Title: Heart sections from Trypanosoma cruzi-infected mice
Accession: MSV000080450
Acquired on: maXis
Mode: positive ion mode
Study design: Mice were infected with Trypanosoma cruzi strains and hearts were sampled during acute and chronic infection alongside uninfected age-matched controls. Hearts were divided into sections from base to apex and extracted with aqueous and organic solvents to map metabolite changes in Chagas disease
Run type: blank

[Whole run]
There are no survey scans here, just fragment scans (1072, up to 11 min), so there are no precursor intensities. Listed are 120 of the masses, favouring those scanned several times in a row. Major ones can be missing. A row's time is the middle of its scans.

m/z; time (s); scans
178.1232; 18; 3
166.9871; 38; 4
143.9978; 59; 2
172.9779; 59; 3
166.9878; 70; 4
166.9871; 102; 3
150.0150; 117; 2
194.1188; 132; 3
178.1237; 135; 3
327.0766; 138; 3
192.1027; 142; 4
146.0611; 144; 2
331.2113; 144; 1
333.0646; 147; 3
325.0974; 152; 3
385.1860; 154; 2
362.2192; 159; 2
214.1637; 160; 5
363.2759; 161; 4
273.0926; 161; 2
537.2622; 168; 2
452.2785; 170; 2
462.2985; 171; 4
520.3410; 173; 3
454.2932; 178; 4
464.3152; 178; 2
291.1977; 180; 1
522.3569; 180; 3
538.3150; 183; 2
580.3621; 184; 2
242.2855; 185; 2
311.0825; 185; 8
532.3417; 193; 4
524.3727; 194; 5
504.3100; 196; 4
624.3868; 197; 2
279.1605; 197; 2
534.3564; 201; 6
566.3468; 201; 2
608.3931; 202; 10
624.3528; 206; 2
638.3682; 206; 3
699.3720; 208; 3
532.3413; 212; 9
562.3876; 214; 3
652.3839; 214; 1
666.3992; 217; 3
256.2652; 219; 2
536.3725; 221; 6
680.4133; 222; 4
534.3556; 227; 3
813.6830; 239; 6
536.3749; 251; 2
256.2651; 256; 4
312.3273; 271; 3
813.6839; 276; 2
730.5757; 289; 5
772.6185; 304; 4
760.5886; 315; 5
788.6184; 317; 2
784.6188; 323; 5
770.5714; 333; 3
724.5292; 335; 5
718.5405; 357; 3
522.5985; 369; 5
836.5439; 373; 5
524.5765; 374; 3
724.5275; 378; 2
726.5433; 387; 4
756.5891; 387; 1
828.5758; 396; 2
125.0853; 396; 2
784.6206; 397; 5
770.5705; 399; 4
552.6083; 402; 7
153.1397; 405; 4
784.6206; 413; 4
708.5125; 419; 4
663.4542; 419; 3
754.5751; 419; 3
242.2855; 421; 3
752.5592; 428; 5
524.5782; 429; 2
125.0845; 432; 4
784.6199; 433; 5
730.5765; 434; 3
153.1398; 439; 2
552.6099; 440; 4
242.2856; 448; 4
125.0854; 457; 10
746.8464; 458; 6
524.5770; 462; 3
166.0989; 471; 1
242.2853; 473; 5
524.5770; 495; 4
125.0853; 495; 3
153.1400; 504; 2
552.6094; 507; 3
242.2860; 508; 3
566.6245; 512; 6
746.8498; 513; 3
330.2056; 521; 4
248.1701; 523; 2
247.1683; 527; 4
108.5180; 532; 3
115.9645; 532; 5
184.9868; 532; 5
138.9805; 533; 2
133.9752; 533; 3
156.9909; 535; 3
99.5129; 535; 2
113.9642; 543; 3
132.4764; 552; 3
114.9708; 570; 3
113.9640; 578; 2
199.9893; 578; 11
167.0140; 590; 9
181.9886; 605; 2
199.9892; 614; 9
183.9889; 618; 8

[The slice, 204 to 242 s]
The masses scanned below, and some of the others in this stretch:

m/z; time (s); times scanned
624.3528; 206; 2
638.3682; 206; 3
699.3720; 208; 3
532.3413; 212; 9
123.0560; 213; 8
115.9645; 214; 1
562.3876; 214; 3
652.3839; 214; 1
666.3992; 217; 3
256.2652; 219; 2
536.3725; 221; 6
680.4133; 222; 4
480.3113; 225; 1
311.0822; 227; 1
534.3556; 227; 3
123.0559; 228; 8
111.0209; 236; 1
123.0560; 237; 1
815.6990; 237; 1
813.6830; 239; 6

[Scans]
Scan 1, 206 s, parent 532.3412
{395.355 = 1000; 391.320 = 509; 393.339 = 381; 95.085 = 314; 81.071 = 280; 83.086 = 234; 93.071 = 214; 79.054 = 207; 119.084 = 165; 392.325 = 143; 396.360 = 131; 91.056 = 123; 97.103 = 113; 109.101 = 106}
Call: Fragments are those of a lysophosphatidylethanolamine. Mass fits LPE 22:3, C27H50NO7P, as [M+H]+.
Peaks:
395.355 C25H47O3+ (loss of C2H4NO4P)
393.339 C25H45O3+ (loss of C2H6NO4P)
391.320 C25H43O3+ (loss of C2H8NO4P)
109.101 C8H13+
97.103 C7H13+
95.085 C7H11+
93.071 C7H9+
91.056 C7H7+
83.086 C6H11+
81.071 C6H9+
79.054 C6H7+

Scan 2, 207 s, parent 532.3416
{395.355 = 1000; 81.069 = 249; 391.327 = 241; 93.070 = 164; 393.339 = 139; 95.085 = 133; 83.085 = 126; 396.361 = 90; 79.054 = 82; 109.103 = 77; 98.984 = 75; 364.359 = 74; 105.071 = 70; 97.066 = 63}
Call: Ranked ion formulas (unconfirmed): C27H51NO7P+ 0.44. Precursor loses C2H8NO4P to 391.327. Fragments with one fitting formula: 109.103 C8H13+, 105.071 C8H9+, 83.085 C6H11+.

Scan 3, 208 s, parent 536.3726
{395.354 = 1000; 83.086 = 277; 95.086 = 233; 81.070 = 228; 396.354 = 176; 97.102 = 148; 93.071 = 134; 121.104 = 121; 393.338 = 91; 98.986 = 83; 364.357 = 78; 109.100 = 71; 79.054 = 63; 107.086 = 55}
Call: lysophosphatidylethanolamine; LPE 22:1; C27H54NO7P; [M+H]+. The chain is known only by its carbons and double bonds.
Peaks:
395.354 C25H47O3+ (loss of C2H8NO4P)
393.338 C25H45O3+
364.357 C24H46NO+ (loss of C3H9O6P)
107.086 C8H11+
98.986 H4O4P+
97.102 C7H13+
95.086 C7H11+
93.071 C7H9+
83.086 C6H11+
81.070 C6H9+
79.054 C6H7+

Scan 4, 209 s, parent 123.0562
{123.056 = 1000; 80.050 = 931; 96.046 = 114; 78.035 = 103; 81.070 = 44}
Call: Likely Nicotinamide, NC(=O)c1cccnc1 (C6H6N2O, [M+H]+). Class: Pyridines and derivatives. A better scan would help confirm this.
Peaks:
123.056 precursor
96.046 C5H6NO+ (loss of HCN)
80.050 C5H6N+ (loss of HNCO)
78.035 C5H4N+ (loss of CH3NO)
Candidates for C6H6N2O [M+H]+, with the chance of each:
Nicotinamide, NC(=O)c1cccnc1 (82%)
something else (18%)

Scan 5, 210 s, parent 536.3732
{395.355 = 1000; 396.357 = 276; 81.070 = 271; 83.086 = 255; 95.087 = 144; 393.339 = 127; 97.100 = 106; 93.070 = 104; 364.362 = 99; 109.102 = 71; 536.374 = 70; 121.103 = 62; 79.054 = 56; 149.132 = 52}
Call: Lipid: LPE 22:1 (C27H54NO7P, [M+H]+). The chain is known only by its carbons and double bonds.
Peaks:
536.374 precursor
395.355 C25H47O3+ (loss of C2H8NO4P)
393.339 C25H45O3+
364.362 C24H46NO+ (loss of C3H9O6P)
149.132 C11H17+
121.103 C9H13+
109.102 C8H13+
97.100 C7H13+
95.087 C7H11+
93.070 C7H9+
83.086 C6H11+
81.070 C6H9+
79.054 C6H7+

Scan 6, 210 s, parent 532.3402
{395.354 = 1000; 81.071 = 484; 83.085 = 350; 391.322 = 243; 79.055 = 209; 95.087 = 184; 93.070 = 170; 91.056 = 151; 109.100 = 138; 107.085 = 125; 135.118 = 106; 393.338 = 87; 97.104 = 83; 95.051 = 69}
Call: Tentative composition C25H52NNaO7P+. Another ion of the same compound would help confirm this.
Peaks:
395.354 C23H48NaO3+ (loss of C2H4NO4P)
393.338 C23H46NaO3+ (loss of C2H6NO4P)
391.322 C23H44NaO3+ (loss of C2H8NO4P)
135.118 C10H15+
95.087 C7H11+
93.070 C7H9+
91.056 C7H7+
83.085 C6H11+
81.071 C6H9+
79.055 C6H7+

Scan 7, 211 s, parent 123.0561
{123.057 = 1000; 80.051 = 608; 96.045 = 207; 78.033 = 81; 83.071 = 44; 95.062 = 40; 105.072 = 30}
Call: Likely Nicotinamide, NC(=O)c1cccnc1 (C6H6N2O, [M+H]+). Class: Pyridines and derivatives.
Peaks:
123.057 precursor
96.045 C5H6NO+ (loss of HCN)
95.062 C5H7N2+ (loss of CO)
80.051 C5H6N+ (loss of HNCO)
78.033 C5H4N+ (loss of CH3NO)
Candidates for C6H6N2O [M+H]+, with the chance of each:
Nicotinamide, NC(=O)c1cccnc1 (88%)
something else (12%)

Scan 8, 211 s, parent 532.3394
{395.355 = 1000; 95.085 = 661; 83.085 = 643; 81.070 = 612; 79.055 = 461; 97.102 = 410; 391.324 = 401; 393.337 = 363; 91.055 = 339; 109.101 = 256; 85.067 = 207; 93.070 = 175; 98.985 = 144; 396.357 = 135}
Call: Tentative composition C25H52NNaO7P+. Another ion of the same compound would help confirm this.
Peaks:
393.337 C23H46NaO3+ (loss of C2H6NO4P)
109.101 C8H13+
97.102 C7H13+
93.070 C7H9+
91.055 C7H7+
83.085 C6H11+
81.070 C6H9+
79.055 C6H7+

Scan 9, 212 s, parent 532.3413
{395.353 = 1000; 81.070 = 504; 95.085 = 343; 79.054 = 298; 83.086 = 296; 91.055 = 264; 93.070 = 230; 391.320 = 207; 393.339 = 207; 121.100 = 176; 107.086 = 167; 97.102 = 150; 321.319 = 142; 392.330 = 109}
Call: Tentative composition C25H52NNaO7P+. Another ion of the same compound would help confirm this.
Peaks:
395.353 C23H48NaO3+ (loss of C2H4NO4P)
392.330 C21H47NO3P+ (loss of C4H5NaO4)
391.320 C23H44NaO3+ (loss of C2H8NO4P)
321.319 C22H41O+
107.086 C8H11+
97.102 C7H13+
95.085 C7H11+
93.070 C7H9+
91.055 C7H7+
83.086 C6H11+
81.070 C6H9+
79.054 C6H7+

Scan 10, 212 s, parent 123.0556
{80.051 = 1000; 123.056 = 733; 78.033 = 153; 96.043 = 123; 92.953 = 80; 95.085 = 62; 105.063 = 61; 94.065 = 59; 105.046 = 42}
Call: Likely Nicotinamide, NC(=O)c1cccnc1 (C6H6N2O, [M+H]+). Class: Pyridines and derivatives.
Peaks:
123.056 precursor
105.046 C6H5N2+ (loss of H2O)
96.043 C5H6NO+ (loss of HCN)
80.051 C5H6N+ (loss of HNCO)
78.033 C5H4N+ (loss of CH3NO)
Candidates for C6H6N2O [M+H]+, with the chance of each:
Nicotinamide, NC(=O)c1cccnc1 (88%)
something else (12%)

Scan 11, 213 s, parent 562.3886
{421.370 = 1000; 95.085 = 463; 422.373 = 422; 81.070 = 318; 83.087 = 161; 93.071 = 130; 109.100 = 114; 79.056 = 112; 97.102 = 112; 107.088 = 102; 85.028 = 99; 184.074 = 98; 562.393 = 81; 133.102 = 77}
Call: The ion is C29H57NO7P+. Class: Glycerophospholipids.
Peaks:
562.393 precursor
421.370 C27H49O3+ (loss of C2H8NO4P)
184.074 C5H15NO4P+
133.102 C10H13+
109.100 C8H13+
97.102 C7H13+
95.085 C7H11+
93.071 C7H9+
85.028 C4H5O2+
83.087 C6H11+
81.070 C6H9+
79.056 C6H7+

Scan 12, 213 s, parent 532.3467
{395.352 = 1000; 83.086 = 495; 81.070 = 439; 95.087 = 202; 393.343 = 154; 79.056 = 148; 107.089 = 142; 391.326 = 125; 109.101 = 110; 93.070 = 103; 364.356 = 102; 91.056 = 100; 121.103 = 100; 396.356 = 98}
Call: Precursor loses C2H8NO4P to 391.326. Fragments with one fitting formula: 121.103 C9H13+, 95.087 C7H11+, 83.086 C6H11+, 79.056 C6H7+.

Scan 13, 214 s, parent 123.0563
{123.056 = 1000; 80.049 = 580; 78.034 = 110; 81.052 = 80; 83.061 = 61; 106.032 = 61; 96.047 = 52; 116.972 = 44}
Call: Likely Nicotinamide, NC(=O)c1cccnc1 (C6H6N2O, [M+H]+). Class: Pyridines and derivatives.
Peaks:
123.056 precursor
80.049 C5H6N+ (loss of HNCO)
78.034 C5H4N+ (loss of CH3NO)
Candidates for C6H6N2O [M+H]+, with the chance of each:
Nicotinamide, NC(=O)c1cccnc1 (89%)
something else (11%)

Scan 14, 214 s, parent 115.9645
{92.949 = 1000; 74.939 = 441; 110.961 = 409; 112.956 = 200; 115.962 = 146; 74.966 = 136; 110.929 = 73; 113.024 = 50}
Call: Likely inorganic or metal-containing ion.

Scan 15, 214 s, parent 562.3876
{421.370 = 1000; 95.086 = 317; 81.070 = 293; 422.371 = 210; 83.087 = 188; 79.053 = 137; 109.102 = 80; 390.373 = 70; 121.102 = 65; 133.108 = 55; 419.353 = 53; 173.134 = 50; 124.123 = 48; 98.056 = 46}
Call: Fragments are those of a lysophosphatidylethanolamine. Mass fits LPE 24:2, C29H56NO7P, as [M+H]+.
Peaks:
421.370 C27H49O3+ (loss of C2H8NO4P)
419.353 C27H47O3+
390.373 C26H48NO+ (loss of C3H9O6P)
173.134 C13H17+
121.102 C9H13+
109.102 C8H13+
95.086 C7H11+
83.087 C6H11+
81.070 C6H9+

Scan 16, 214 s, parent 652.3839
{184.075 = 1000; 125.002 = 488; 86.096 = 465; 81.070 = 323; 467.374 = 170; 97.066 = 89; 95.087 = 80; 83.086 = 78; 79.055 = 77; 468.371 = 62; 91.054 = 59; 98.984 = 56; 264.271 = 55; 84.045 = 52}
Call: Tentative composition C31H59NO11P+.
Peaks:
468.371 C27H50NO5+ (loss of C4H9O6P)
467.374 C28H51O5+ (loss of C3H8NO6P)
264.271 C18H34N+
125.002 C2H6O4P+
98.984 H4O4P+
97.066 C6H9O+
95.087 C7H11+
91.054 C7H7+
86.096 C5H12N+
84.045 C4H6NO+
83.086 C6H11+
81.070 C6H9+
79.055 C6H7+

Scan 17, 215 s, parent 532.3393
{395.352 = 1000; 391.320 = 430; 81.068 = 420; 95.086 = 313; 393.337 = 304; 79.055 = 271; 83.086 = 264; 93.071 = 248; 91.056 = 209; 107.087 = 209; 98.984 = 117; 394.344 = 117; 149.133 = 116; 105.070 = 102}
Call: Tentative composition C25H52NNaO7P+. Another ion of the same compound would help confirm this.
Peaks:
395.352 C23H48NaO3+ (loss of C2H4NO4P)
394.344 C21H49NO3P+ (loss of C4H3NaO4)
393.337 C23H46NaO3+ (loss of C2H6NO4P)
391.320 C23H44NaO3+ (loss of C2H8NO4P)
149.133 C11H17+
107.087 C8H11+
105.070 C8H9+
95.086 C7H11+
93.071 C7H9+
91.056 C7H7+
83.086 C6H11+
79.055 C6H7+

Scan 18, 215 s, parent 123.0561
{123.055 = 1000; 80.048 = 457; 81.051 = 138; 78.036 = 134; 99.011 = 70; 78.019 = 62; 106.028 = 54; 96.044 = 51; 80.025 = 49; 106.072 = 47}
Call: Likely Nicotinamide, NC(=O)c1cccnc1 (C6H6N2O, [M+H]+). A better scan would help confirm this.
Peaks:
123.055 precursor
106.028 C6H4NO+ (loss of NH3)
96.044 C5H6NO+ (loss of HCN)
80.048 C5H6N+ (loss of HNCO)
Candidates for C6H6N2O [M+H]+, with the chance of each:
Nicotinamide, NC(=O)c1cccnc1 (70%)
something else (30%)

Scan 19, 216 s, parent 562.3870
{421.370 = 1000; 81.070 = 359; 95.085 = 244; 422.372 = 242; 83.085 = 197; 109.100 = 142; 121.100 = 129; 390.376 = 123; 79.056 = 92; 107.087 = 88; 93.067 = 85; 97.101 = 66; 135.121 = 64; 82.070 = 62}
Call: Lipid: LPE 24:2 (C29H56NO7P, [M+H]+).
Peaks:
421.370 C27H49O3+ (loss of C2H8NO4P)
390.376 C26H48NO+ (loss of C3H9O6P)
121.100 C9H13+
109.100 C8H13+
107.087 C8H11+
97.101 C7H13+
95.085 C7H11+
83.085 C6H11+
81.070 C6H9+

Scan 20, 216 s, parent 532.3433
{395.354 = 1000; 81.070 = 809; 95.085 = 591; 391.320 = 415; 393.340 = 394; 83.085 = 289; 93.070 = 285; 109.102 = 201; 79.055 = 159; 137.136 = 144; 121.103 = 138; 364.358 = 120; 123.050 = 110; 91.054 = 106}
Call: Level 3: LPE 22:3 | C27H50NO7P | [M+H]+.
Peaks:
395.354 C25H47O3+ (loss of C2H4NO4P)
393.340 C25H45O3+ (loss of C2H6NO4P)
391.320 C25H43O3+ (loss of C2H8NO4P)
364.358 C24H46NO+ (loss of C3H5O6P)
121.103 C9H13+
109.102 C8H13+
95.085 C7H11+
93.070 C7H9+
91.054 C7H7+
83.085 C6H11+
81.070 C6H9+
79.055 C6H7+

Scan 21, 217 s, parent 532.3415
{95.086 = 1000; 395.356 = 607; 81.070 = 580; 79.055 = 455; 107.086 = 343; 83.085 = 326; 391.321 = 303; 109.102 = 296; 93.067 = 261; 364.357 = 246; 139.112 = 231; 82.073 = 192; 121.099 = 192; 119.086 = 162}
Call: [M+H]+ of LPE 22:3, C27H50NO7P (rule-based lipid annotation).
Peaks:
395.356 C25H47O3+ (loss of C2H4NO4P)
391.321 C25H43O3+ (loss of C2H8NO4P)
364.357 C24H46NO+ (loss of C3H5O6P)
139.112 C9H15O+
119.086 C9H11+
109.102 C8H13+
107.086 C8H11+
95.086 C7H11+
83.085 C6H11+
81.070 C6H9+
79.055 C6H7+

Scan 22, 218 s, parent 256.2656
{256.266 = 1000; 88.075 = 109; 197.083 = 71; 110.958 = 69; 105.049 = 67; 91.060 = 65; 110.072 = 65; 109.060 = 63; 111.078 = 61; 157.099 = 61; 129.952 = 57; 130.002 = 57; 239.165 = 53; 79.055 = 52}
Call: Tentative composition C16H34NO+. A better scan would help confirm this.

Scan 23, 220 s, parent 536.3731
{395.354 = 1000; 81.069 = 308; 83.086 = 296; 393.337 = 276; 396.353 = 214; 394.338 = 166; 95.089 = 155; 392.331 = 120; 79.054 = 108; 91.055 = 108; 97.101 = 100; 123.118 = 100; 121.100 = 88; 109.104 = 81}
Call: Level 3: LPE 22:1 | C27H54NO7P | [M+H]+.
Peaks:
395.354 C25H47O3+ (loss of C2H8NO4P)
393.337 C25H45O3+
392.331 C21H47NO3P+ (loss of C6H8O4)
123.118 C9H15+
97.101 C7H13+
91.055 C7H7+
83.086 C6H11+
81.069 C6H9+
79.054 C6H7+

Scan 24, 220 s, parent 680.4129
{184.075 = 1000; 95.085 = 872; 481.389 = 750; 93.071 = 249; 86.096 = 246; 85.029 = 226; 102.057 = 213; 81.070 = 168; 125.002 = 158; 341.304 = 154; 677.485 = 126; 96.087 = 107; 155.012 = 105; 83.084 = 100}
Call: Tentative composition C33H63NO11P+. Another ion of the same compound would help confirm this.
Peaks:
481.389 C29H53O5+ (loss of C4H10NO6P)
341.304 C21H41O3+
125.002 C2H6O4P+
102.057 C4H8NO2+
95.085 C7H11+
93.071 C7H9+
86.096 C5H12N+
85.029 C4H5O2+
81.070 C6H9+

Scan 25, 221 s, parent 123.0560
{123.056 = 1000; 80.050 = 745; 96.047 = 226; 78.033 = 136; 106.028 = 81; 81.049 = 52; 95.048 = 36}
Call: Best structure, with high confidence: Nicotinamide, NC(=O)c1cccnc1 (C6H6N2O, [M+H]+). Class: Pyridines and derivatives.
Peaks:
123.056 precursor
106.028 C6H4NO+ (loss of NH3)
80.050 C5H6N+ (loss of HNCO)
78.033 C5H4N+ (loss of CH3NO)
Candidates for C6H6N2O [M+H]+, with the chance of each:
Nicotinamide, NC(=O)c1cccnc1 (90%)
something else (10%)

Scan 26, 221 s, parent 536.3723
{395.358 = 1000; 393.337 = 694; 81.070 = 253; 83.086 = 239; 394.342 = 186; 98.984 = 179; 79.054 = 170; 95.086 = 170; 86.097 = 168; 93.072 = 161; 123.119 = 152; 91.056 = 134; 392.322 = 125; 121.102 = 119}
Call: Lipid: LPE 22:1 (C27H54NO7P, [M+H]+).
Peaks:
393.337 C25H45O3+
123.119 C9H15+
121.102 C9H13+
98.984 H4O4P+
95.086 C7H11+
91.056 C7H7+
83.086 C6H11+
81.070 C6H9+
79.054 C6H7+

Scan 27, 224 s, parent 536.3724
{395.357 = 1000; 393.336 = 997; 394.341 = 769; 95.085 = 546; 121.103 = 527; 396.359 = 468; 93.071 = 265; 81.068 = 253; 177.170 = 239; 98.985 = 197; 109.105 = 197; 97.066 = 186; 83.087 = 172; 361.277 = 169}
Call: Tentative composition C27H55NO7P+.
Peaks:
395.357 C25H47O3+ (loss of C2H8NO4P)
393.336 C25H45O3+
121.103 C9H13+
98.985 H4O4P+
97.066 C6H9O+
95.085 C7H11+
93.071 C7H9+
83.087 C6H11+

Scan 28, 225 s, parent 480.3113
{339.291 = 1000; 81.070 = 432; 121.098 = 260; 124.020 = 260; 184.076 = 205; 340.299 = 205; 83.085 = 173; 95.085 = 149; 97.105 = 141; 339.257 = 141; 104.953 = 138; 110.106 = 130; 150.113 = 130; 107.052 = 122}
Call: The ion is C23H47NO7P+. Class: Glycerophospholipids. A better scan would help confirm this.
Peaks:
339.291 C21H39O3+ (loss of C2H8NO4P)
339.257 C20H35O4+
150.113 C6H16NO3+
95.085 C7H11+
83.085 C6H11+
81.070 C6H9+

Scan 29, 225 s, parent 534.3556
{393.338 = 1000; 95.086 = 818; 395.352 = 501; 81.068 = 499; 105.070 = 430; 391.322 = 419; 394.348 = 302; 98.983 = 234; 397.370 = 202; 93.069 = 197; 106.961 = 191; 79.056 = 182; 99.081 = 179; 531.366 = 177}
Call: [M+H]+ of LPE 22:2, C27H52NO7P (rule-based lipid annotation). Double-bond position and branching are not determined.
Peaks:
397.370 C25H49O3+ (loss of C2H4NO4P)
395.352 C25H47O3+ (loss of C2H6NO4P)
394.348 C21H49NO3P+ (loss of C6H4O4)
393.338 C25H45O3+ (loss of C2H8NO4P)
391.322 C25H43O3+
105.070 C8H9+
99.081 C6H11O+
98.983 H4O4P+
95.086 C7H11+
93.069 C7H9+
79.056 C6H7+

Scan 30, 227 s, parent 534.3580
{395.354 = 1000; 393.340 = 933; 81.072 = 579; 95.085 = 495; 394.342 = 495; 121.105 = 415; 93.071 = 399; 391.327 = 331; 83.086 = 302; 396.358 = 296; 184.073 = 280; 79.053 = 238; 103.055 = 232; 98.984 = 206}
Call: Precursor ion composition C27H53NO7P+; no structure assigned.
Peaks:
395.354 C25H47O3+ (loss of C2H6NO4P)
394.342 C21H49NO3P+ (loss of C6H4O4)
393.340 C25H45O3+ (loss of C2H8NO4P)
184.073 C5H15NO4P+
103.055 C8H7+
98.984 H4O4P+
95.085 C7H11+
93.071 C7H9+
83.086 C6H11+
79.053 C6H7+

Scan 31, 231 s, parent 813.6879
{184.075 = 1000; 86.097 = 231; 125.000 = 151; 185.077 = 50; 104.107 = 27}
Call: Level 3: SM 42:2;O2 | C47H93N2O6P | [M+H]+.
Peaks:
125.000 C2H6O4P+
86.097 C5H12N+

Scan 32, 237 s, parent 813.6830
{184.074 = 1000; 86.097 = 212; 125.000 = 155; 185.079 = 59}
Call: [M+H]+ of SM 42:2;O2, C47H93N2O6P (rule-based lipid annotation).
Peaks:
184.074 C5H15NO4P+
86.097 C5H12N+

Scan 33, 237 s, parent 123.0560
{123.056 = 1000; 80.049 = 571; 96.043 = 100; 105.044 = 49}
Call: C6H7N2O+; most likely C6H6N2O as [M+H]+. No structure assigned.
Peaks:
123.056 precursor
105.044 C6H5N2+ (loss of H2O)
96.043 C5H6NO+ (loss of HCN)
80.049 C5H6N+ (loss of HNCO)
Candidates for C6H6N2O [M+H]+, with the chance of each:
Nicotinamide, NC(=O)c1cccnc1 (49%)
Isonicotinamide, NC(=O)c1ccncc1 (12%)
something else (39%)

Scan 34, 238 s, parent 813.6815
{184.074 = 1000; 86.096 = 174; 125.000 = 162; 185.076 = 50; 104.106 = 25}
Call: sphingomyelin; SM 42:2;O2; C47H93N2O6P; [M+H]+.
Peaks:
184.074 C5H15NO4P+
125.000 C2H6O4P+
86.096 C5H12N+

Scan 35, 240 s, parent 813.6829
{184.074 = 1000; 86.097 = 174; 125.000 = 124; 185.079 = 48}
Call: [M+H]+ of SM 42:2;O2, C47H93N2O6P (rule-based lipid annotation). Only the total of carbons and double bonds is known.
Peaks:
184.074 C5H15NO4P+
125.000 C2H6O4P+
86.097 C5H12N+

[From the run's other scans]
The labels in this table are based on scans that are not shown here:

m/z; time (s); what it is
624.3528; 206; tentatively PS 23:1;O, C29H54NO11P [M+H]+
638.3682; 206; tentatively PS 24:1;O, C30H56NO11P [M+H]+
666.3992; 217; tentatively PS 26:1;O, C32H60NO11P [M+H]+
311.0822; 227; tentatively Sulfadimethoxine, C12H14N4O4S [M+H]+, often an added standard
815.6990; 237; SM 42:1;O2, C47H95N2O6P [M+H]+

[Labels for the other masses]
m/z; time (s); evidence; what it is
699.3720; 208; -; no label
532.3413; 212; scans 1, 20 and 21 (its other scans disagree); LPE 22:3, C27H50NO7P [M+H]+
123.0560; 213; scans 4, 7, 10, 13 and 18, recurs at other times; likely Nicotinamide, C6H6N2O [M+H]+ (perhaps background, or a peak's tail)
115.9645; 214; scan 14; probably an inorganic or metal-containing ion
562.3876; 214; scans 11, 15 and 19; LPE 24:2, C29H56NO7P [M+H]+
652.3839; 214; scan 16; tentatively C31H59NO11P+
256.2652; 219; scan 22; tentatively C16H34NO+
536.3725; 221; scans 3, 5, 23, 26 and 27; LPE 22:1, C27H54NO7P [M+H]+
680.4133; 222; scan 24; tentatively C33H63NO11P+
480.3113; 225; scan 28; probably C23H47NO7P+
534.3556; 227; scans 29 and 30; LPE 22:2, C27H52NO7P [M+H]+
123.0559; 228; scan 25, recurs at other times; Nicotinamide, C6H6N2O [M+H]+ (perhaps background, or a peak's tail)
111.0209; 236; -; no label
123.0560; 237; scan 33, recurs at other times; probably C6H6N2O [M+H]+ (perhaps background, or a peak's tail)
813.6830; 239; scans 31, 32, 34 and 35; SM 42:2;O2, C47H93N2O6P [M+H]+